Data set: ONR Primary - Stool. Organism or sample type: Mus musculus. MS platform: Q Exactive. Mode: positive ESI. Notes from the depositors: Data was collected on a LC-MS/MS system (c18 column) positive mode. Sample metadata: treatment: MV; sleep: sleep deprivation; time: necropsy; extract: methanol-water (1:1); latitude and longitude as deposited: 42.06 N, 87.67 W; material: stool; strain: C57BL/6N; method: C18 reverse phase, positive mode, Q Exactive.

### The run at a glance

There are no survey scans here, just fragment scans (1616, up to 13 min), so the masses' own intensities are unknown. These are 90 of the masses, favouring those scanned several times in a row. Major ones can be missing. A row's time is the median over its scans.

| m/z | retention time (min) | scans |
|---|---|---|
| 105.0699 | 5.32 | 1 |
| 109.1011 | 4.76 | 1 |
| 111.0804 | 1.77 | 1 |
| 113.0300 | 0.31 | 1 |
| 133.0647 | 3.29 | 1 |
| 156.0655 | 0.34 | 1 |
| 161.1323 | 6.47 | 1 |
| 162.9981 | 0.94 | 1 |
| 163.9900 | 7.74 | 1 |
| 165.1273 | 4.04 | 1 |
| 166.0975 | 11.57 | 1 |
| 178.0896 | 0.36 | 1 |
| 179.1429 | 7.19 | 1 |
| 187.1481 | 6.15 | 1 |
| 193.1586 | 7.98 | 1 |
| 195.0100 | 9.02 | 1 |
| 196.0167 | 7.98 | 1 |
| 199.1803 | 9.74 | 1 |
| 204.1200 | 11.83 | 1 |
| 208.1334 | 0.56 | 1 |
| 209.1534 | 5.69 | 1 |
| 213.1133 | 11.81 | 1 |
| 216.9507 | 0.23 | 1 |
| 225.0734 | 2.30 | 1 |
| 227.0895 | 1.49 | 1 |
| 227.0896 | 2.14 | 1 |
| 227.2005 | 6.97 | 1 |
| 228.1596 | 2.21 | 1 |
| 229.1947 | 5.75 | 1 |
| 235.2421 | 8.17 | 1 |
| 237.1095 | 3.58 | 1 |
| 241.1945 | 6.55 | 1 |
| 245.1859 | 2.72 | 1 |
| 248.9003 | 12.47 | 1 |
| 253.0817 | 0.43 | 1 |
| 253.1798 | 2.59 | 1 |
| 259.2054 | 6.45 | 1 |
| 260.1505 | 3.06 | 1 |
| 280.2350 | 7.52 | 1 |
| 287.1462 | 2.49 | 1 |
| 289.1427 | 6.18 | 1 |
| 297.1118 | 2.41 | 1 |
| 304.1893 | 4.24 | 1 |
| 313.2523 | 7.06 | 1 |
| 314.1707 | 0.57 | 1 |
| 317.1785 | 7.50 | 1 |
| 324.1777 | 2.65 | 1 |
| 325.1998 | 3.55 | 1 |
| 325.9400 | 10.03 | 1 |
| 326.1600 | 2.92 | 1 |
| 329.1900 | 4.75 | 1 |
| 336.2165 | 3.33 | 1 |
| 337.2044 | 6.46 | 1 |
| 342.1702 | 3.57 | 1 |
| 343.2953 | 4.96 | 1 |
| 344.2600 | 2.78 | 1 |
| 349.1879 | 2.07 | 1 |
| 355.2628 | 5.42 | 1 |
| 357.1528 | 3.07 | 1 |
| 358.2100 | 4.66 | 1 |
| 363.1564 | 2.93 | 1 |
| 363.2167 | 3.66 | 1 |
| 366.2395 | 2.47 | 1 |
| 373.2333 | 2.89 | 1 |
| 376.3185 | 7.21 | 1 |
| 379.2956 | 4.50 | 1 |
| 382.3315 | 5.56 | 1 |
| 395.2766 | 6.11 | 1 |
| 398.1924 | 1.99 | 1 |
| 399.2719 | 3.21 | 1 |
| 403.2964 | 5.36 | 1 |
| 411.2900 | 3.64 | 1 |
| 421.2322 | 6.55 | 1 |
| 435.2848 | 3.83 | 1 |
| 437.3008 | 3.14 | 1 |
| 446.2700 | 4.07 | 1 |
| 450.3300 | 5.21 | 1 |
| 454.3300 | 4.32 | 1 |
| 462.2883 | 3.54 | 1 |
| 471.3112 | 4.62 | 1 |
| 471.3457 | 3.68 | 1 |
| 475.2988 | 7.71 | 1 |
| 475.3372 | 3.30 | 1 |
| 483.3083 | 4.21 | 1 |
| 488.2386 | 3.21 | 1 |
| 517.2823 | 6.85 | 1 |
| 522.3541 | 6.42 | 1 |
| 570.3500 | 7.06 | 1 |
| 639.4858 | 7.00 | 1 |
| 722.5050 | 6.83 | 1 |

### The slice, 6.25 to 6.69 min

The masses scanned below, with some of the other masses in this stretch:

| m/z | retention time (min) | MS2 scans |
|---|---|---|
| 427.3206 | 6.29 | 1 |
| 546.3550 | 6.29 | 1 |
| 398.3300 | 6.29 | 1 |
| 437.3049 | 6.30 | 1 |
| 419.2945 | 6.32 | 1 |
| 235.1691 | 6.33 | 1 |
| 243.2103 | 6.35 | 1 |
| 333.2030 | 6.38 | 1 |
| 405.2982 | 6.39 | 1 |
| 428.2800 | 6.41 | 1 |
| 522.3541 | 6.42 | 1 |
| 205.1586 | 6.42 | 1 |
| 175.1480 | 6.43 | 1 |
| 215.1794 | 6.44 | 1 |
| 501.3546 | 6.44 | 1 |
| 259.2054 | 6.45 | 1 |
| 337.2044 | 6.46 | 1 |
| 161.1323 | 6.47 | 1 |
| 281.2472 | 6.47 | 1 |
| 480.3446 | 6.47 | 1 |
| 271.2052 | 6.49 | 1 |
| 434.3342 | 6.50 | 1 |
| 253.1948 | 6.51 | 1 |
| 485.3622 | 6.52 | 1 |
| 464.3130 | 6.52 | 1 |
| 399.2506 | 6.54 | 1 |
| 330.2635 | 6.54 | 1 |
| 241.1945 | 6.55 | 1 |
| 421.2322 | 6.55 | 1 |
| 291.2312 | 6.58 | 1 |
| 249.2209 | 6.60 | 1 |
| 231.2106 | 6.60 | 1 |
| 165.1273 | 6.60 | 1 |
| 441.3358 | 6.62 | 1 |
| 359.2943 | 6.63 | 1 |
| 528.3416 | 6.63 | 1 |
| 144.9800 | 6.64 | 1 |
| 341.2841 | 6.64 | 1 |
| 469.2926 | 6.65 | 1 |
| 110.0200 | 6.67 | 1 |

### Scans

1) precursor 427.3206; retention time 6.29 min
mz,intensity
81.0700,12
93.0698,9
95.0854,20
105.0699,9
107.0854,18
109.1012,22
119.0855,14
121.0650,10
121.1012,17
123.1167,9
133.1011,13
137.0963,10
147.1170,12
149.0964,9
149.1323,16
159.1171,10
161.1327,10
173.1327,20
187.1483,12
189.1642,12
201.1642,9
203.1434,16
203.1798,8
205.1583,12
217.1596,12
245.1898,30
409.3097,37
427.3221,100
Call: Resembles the [M+H-H2O]+ spectrum of Asiatic Acid (CC1CCC2(C(=O)O)CCC3(C)C(=CCC4C5(C)CC(O)C(O)C(C)(CO)C5CCC43C)C2C1C, m/z 471.3469); the precursor differs by -C2H4O. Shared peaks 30, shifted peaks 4. That gives C28H43O3+. The scaffold is a hypothesis.

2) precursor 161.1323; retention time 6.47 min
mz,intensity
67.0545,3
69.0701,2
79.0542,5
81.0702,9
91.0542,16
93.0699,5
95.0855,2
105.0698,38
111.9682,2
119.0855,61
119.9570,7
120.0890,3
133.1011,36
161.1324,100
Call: The ion is C12H17+. (p = 1.00).
Ranked candidates for C12H18O [M+H-H2O]+: CC1(C)C2CC=C(C3(O)CC3)C1C2 (0.06); 2-ethenyl-6-ethylidenebicyclo[2.2.2]octan-2-ol, C=CC1(O)CC2CCC1C(=CC)C2 (0.06); not listed (0.88)

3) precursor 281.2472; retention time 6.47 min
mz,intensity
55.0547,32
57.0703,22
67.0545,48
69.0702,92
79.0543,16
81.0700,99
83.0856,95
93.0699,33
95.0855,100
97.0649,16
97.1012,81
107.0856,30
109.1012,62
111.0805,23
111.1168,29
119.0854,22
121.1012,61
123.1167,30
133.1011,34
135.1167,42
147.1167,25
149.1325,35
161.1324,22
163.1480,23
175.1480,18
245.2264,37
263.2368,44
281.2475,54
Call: The ion is C18H33O2+. (p = 1.00) Class: Fatty Acyls.

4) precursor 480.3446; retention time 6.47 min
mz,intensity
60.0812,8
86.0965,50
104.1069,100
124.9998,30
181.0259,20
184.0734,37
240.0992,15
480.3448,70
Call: Assigned product ions: 240.0992 C8H19NO5P+, 184.0734 C5H15NO4P+, 181.0259 C5H10O5P+, 124.9998 C2H6O4P+, 104.1069 C5H14NO+, 86.0965 C5H12N+. The ion is C24H51NO6P+. (p = 1.00)

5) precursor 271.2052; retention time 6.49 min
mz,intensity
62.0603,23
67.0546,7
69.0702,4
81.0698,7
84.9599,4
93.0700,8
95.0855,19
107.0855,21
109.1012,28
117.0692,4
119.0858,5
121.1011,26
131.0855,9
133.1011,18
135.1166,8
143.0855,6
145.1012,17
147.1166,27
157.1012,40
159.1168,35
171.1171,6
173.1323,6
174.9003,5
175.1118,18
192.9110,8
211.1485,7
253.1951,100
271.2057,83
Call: The ion is C19H27O+. (p = 1.00) Class: Steroids and steroid derivatives.

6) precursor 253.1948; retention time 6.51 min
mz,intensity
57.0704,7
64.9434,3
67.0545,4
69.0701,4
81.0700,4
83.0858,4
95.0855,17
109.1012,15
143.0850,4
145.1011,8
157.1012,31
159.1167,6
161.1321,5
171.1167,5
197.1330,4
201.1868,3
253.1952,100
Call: The ion is C19H25+. (p = 1.00)

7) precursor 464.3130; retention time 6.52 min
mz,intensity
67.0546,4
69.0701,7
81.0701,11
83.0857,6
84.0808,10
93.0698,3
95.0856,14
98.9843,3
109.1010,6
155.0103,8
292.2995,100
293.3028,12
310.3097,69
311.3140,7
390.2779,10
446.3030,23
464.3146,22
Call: Likely formula C23H46NO6P ([M+H]+, ion C23H47NO6P+). (p = 0.98). Class: Glycerophospholipids.
Ranked candidates for C23H46NO6P [M+H]+: CCCCCC=CCC=CCCCCCCCCNCCOP(=O)(O)OCC(O)CO (in silico) (0.13); not listed (0.87)

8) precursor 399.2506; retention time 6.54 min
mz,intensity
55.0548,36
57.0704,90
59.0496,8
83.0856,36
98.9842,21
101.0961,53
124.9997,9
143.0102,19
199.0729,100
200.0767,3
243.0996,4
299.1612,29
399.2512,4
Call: Tri(butoxyethyl)phosphate, CCCCOCCOP(=O)(OCCOCCCC)OCCOCCCC; C18H39O7P, [M+H]+. No standard was run. (p = 0.97). Class: Organic phosphoric acids and derivatives.
Ranked candidates for C18H39O7P [M+H]+: Tri(butoxyethyl)phosphate, CCCCOCCOP(=O)(OCCOCCCC)OCCOCCCC (0.97); not listed (0.03)

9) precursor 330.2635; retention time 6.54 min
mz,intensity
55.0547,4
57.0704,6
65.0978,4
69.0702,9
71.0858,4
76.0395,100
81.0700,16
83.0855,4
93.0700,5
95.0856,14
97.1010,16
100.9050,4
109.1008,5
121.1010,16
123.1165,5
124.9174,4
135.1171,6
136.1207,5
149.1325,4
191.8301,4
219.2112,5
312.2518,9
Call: C18H35NO4, seen as [M+H]+. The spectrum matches 3-hydroxyhexadecanoyl glycine, CCCCCCCCCCCCCC(O)CC(=O)NCC(=O)O (MSI level 2). Chain isomers are possible.

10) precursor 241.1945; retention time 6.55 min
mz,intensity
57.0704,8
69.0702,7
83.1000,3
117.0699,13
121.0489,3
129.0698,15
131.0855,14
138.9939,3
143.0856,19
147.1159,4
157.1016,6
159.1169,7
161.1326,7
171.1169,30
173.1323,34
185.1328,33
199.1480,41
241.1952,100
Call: The ion is C18H25+. (p = 0.99)

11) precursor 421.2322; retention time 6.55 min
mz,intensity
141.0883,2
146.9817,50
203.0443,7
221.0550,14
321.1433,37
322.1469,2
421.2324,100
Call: Appears at about the same time as scan 8, and the two masses fit one molecule, C18H39O7P, as [M+H]+ there and [M+Na]+ here. That would make the ion C18H39NaO7P+.
Ranked candidates for C18H39O7P [M+Na]+: Tri(butoxyethyl)phosphate, CCCCOCCOP(=O)(OCCOCCCC)OCCOCCCC (0.17); not listed (0.83)

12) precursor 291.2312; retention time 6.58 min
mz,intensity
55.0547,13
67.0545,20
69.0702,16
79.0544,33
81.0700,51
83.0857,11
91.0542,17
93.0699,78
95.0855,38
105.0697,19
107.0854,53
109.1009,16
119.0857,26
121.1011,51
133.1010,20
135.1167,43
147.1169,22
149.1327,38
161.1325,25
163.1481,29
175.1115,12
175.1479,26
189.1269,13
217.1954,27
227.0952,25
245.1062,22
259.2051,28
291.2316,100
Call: The ion is C19H31O2+. (p = 1.00) Class: Fatty Acyls.

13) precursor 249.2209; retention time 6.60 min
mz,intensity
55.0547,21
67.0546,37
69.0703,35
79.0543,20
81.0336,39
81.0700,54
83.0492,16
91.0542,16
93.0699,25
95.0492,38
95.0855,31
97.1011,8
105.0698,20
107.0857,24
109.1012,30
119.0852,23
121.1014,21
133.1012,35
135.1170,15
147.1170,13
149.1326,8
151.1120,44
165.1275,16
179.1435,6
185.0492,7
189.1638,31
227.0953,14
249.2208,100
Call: The ion is C17H29O+. (p = 0.98)

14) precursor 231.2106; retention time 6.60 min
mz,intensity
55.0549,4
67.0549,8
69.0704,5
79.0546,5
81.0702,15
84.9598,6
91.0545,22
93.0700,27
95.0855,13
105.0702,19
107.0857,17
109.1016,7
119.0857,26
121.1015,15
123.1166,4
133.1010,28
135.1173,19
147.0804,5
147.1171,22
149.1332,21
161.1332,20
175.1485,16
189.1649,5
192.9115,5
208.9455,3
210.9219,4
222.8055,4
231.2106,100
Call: Fragment formulas: 149.1332 C11H17+, 147.1171 C11H15+, 133.1010 C10H13+, 119.0857 C9H11+, 93.0700 C7H9+, 91.0545 C7H7+. The ion is C17H27+. (p = 1.00)

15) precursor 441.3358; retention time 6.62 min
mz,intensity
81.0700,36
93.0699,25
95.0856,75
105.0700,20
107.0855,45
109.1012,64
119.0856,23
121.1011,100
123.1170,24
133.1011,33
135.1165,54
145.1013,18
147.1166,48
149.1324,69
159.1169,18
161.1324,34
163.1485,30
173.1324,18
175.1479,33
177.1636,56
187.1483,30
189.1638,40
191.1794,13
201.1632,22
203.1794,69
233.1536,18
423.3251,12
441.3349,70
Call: Peaks explained: 203.1794 C15H23+, 177.1636 C13H21+, 149.1324 C11H17+, 121.1011 C9H13+, 109.1012 C8H13+, 95.0856 C7H11+. The ion is C29H45O3+. (p = 1.00)

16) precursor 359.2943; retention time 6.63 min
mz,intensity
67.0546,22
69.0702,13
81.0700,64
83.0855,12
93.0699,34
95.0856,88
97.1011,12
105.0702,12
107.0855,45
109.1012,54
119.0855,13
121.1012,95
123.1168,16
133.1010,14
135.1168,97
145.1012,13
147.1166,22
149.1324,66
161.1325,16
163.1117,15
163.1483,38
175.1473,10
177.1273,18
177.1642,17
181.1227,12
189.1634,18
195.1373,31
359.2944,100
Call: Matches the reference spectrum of Lithocholic acid. Formula C24H40O3, ion [M+H-H2O]+, structure CC(CCC(=O)O)C1CCC2C3CCC4CC(O)CCC4(C)C3CCC12C.

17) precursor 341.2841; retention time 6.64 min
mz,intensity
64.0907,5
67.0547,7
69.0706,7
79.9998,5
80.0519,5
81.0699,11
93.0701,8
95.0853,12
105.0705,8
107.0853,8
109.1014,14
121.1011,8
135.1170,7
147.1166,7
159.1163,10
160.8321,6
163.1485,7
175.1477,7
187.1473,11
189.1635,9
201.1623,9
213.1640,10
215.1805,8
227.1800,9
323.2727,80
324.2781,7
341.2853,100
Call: Elutes with scan 16, and the two masses fit one molecule, C24H40O3, as [M+H-H2O]+ there and [M+H-2H2O]+ here. So this ion is probably C24H37O+.

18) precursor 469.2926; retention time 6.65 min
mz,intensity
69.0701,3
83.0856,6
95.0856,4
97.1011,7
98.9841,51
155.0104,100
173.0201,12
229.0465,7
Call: Fragments: 155.0104 C3H8O5P+, 98.9841 H4O4P+. [M+H]+ of LPG O-16:1, C22H45O8P. (p = 0.93)

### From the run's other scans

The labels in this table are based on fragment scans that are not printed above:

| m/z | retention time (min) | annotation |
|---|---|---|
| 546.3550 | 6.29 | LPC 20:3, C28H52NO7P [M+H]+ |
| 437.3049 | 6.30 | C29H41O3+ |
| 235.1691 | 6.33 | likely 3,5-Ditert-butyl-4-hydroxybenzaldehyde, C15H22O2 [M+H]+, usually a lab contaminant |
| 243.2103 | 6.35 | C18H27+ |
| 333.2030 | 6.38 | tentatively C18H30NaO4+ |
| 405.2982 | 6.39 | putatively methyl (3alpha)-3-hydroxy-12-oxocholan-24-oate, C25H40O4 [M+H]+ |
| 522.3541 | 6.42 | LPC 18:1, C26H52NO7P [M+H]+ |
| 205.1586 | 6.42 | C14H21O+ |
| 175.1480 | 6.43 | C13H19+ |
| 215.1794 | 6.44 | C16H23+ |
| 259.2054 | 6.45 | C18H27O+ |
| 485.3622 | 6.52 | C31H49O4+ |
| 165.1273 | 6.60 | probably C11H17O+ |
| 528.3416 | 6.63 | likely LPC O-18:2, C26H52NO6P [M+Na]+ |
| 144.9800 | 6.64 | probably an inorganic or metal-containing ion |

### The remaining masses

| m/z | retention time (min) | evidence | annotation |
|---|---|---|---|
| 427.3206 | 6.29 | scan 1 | C28H43O3+ |
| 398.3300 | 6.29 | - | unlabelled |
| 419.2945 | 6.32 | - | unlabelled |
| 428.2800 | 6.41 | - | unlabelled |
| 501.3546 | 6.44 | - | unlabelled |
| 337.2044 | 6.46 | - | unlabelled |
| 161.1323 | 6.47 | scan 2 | C12H17+ |
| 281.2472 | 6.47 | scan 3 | C18H33O2+ |
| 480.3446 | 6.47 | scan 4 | C24H51NO6P+ |
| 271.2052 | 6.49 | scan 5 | C19H27O+ |
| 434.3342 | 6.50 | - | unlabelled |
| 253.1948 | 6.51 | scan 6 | C19H25+ |
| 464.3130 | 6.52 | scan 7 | probably C23H46NO6P [M+H]+ |
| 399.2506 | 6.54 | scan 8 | Tri(butoxyethyl)phosphate, C18H39O7P [M+H]+, usually a lab contaminant |
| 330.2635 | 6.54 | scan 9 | putatively 3-hydroxyhexadecanoyl glycine or an isomer, C18H35NO4 [M+H]+ |
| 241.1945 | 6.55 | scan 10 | C18H25+ |
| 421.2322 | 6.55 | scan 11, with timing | probably [M+Na]+ of the molecule that gives 399.2506 (Tri(butoxyethyl)phosphate), usually a lab contaminant |
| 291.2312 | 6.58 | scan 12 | C19H31O2+ |
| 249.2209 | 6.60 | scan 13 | C17H29O+ |
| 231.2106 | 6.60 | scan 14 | C17H27+ |
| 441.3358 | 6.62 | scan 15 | C29H45O3+ |
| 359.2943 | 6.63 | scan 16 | putatively Lithocholic acid, C24H40O3 [M+H-H2O]+ |
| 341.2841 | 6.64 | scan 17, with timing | probably [M+H-2H2O]+ of the molecule that gives 359.2943 (putatively Lithocholic acid) |
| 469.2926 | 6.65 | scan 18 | LPG O-16:1, C22H45O8P [M+H]+ |
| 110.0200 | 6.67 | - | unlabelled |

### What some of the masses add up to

- At 6.54 min, 2 masses probably come from one molecule, Tri(butoxyethyl)phosphate (C18H39O7P), usually a lab contaminant: 399.2506 [M+H]+ and 421.2322 [M+Na]+.
- At 6.63 min, 2 masses probably come from one molecule, putatively Lithocholic acid (C24H40O3): 359.2943 [M+H-H2O]+ and 341.2841 [M+H-2H2O]+.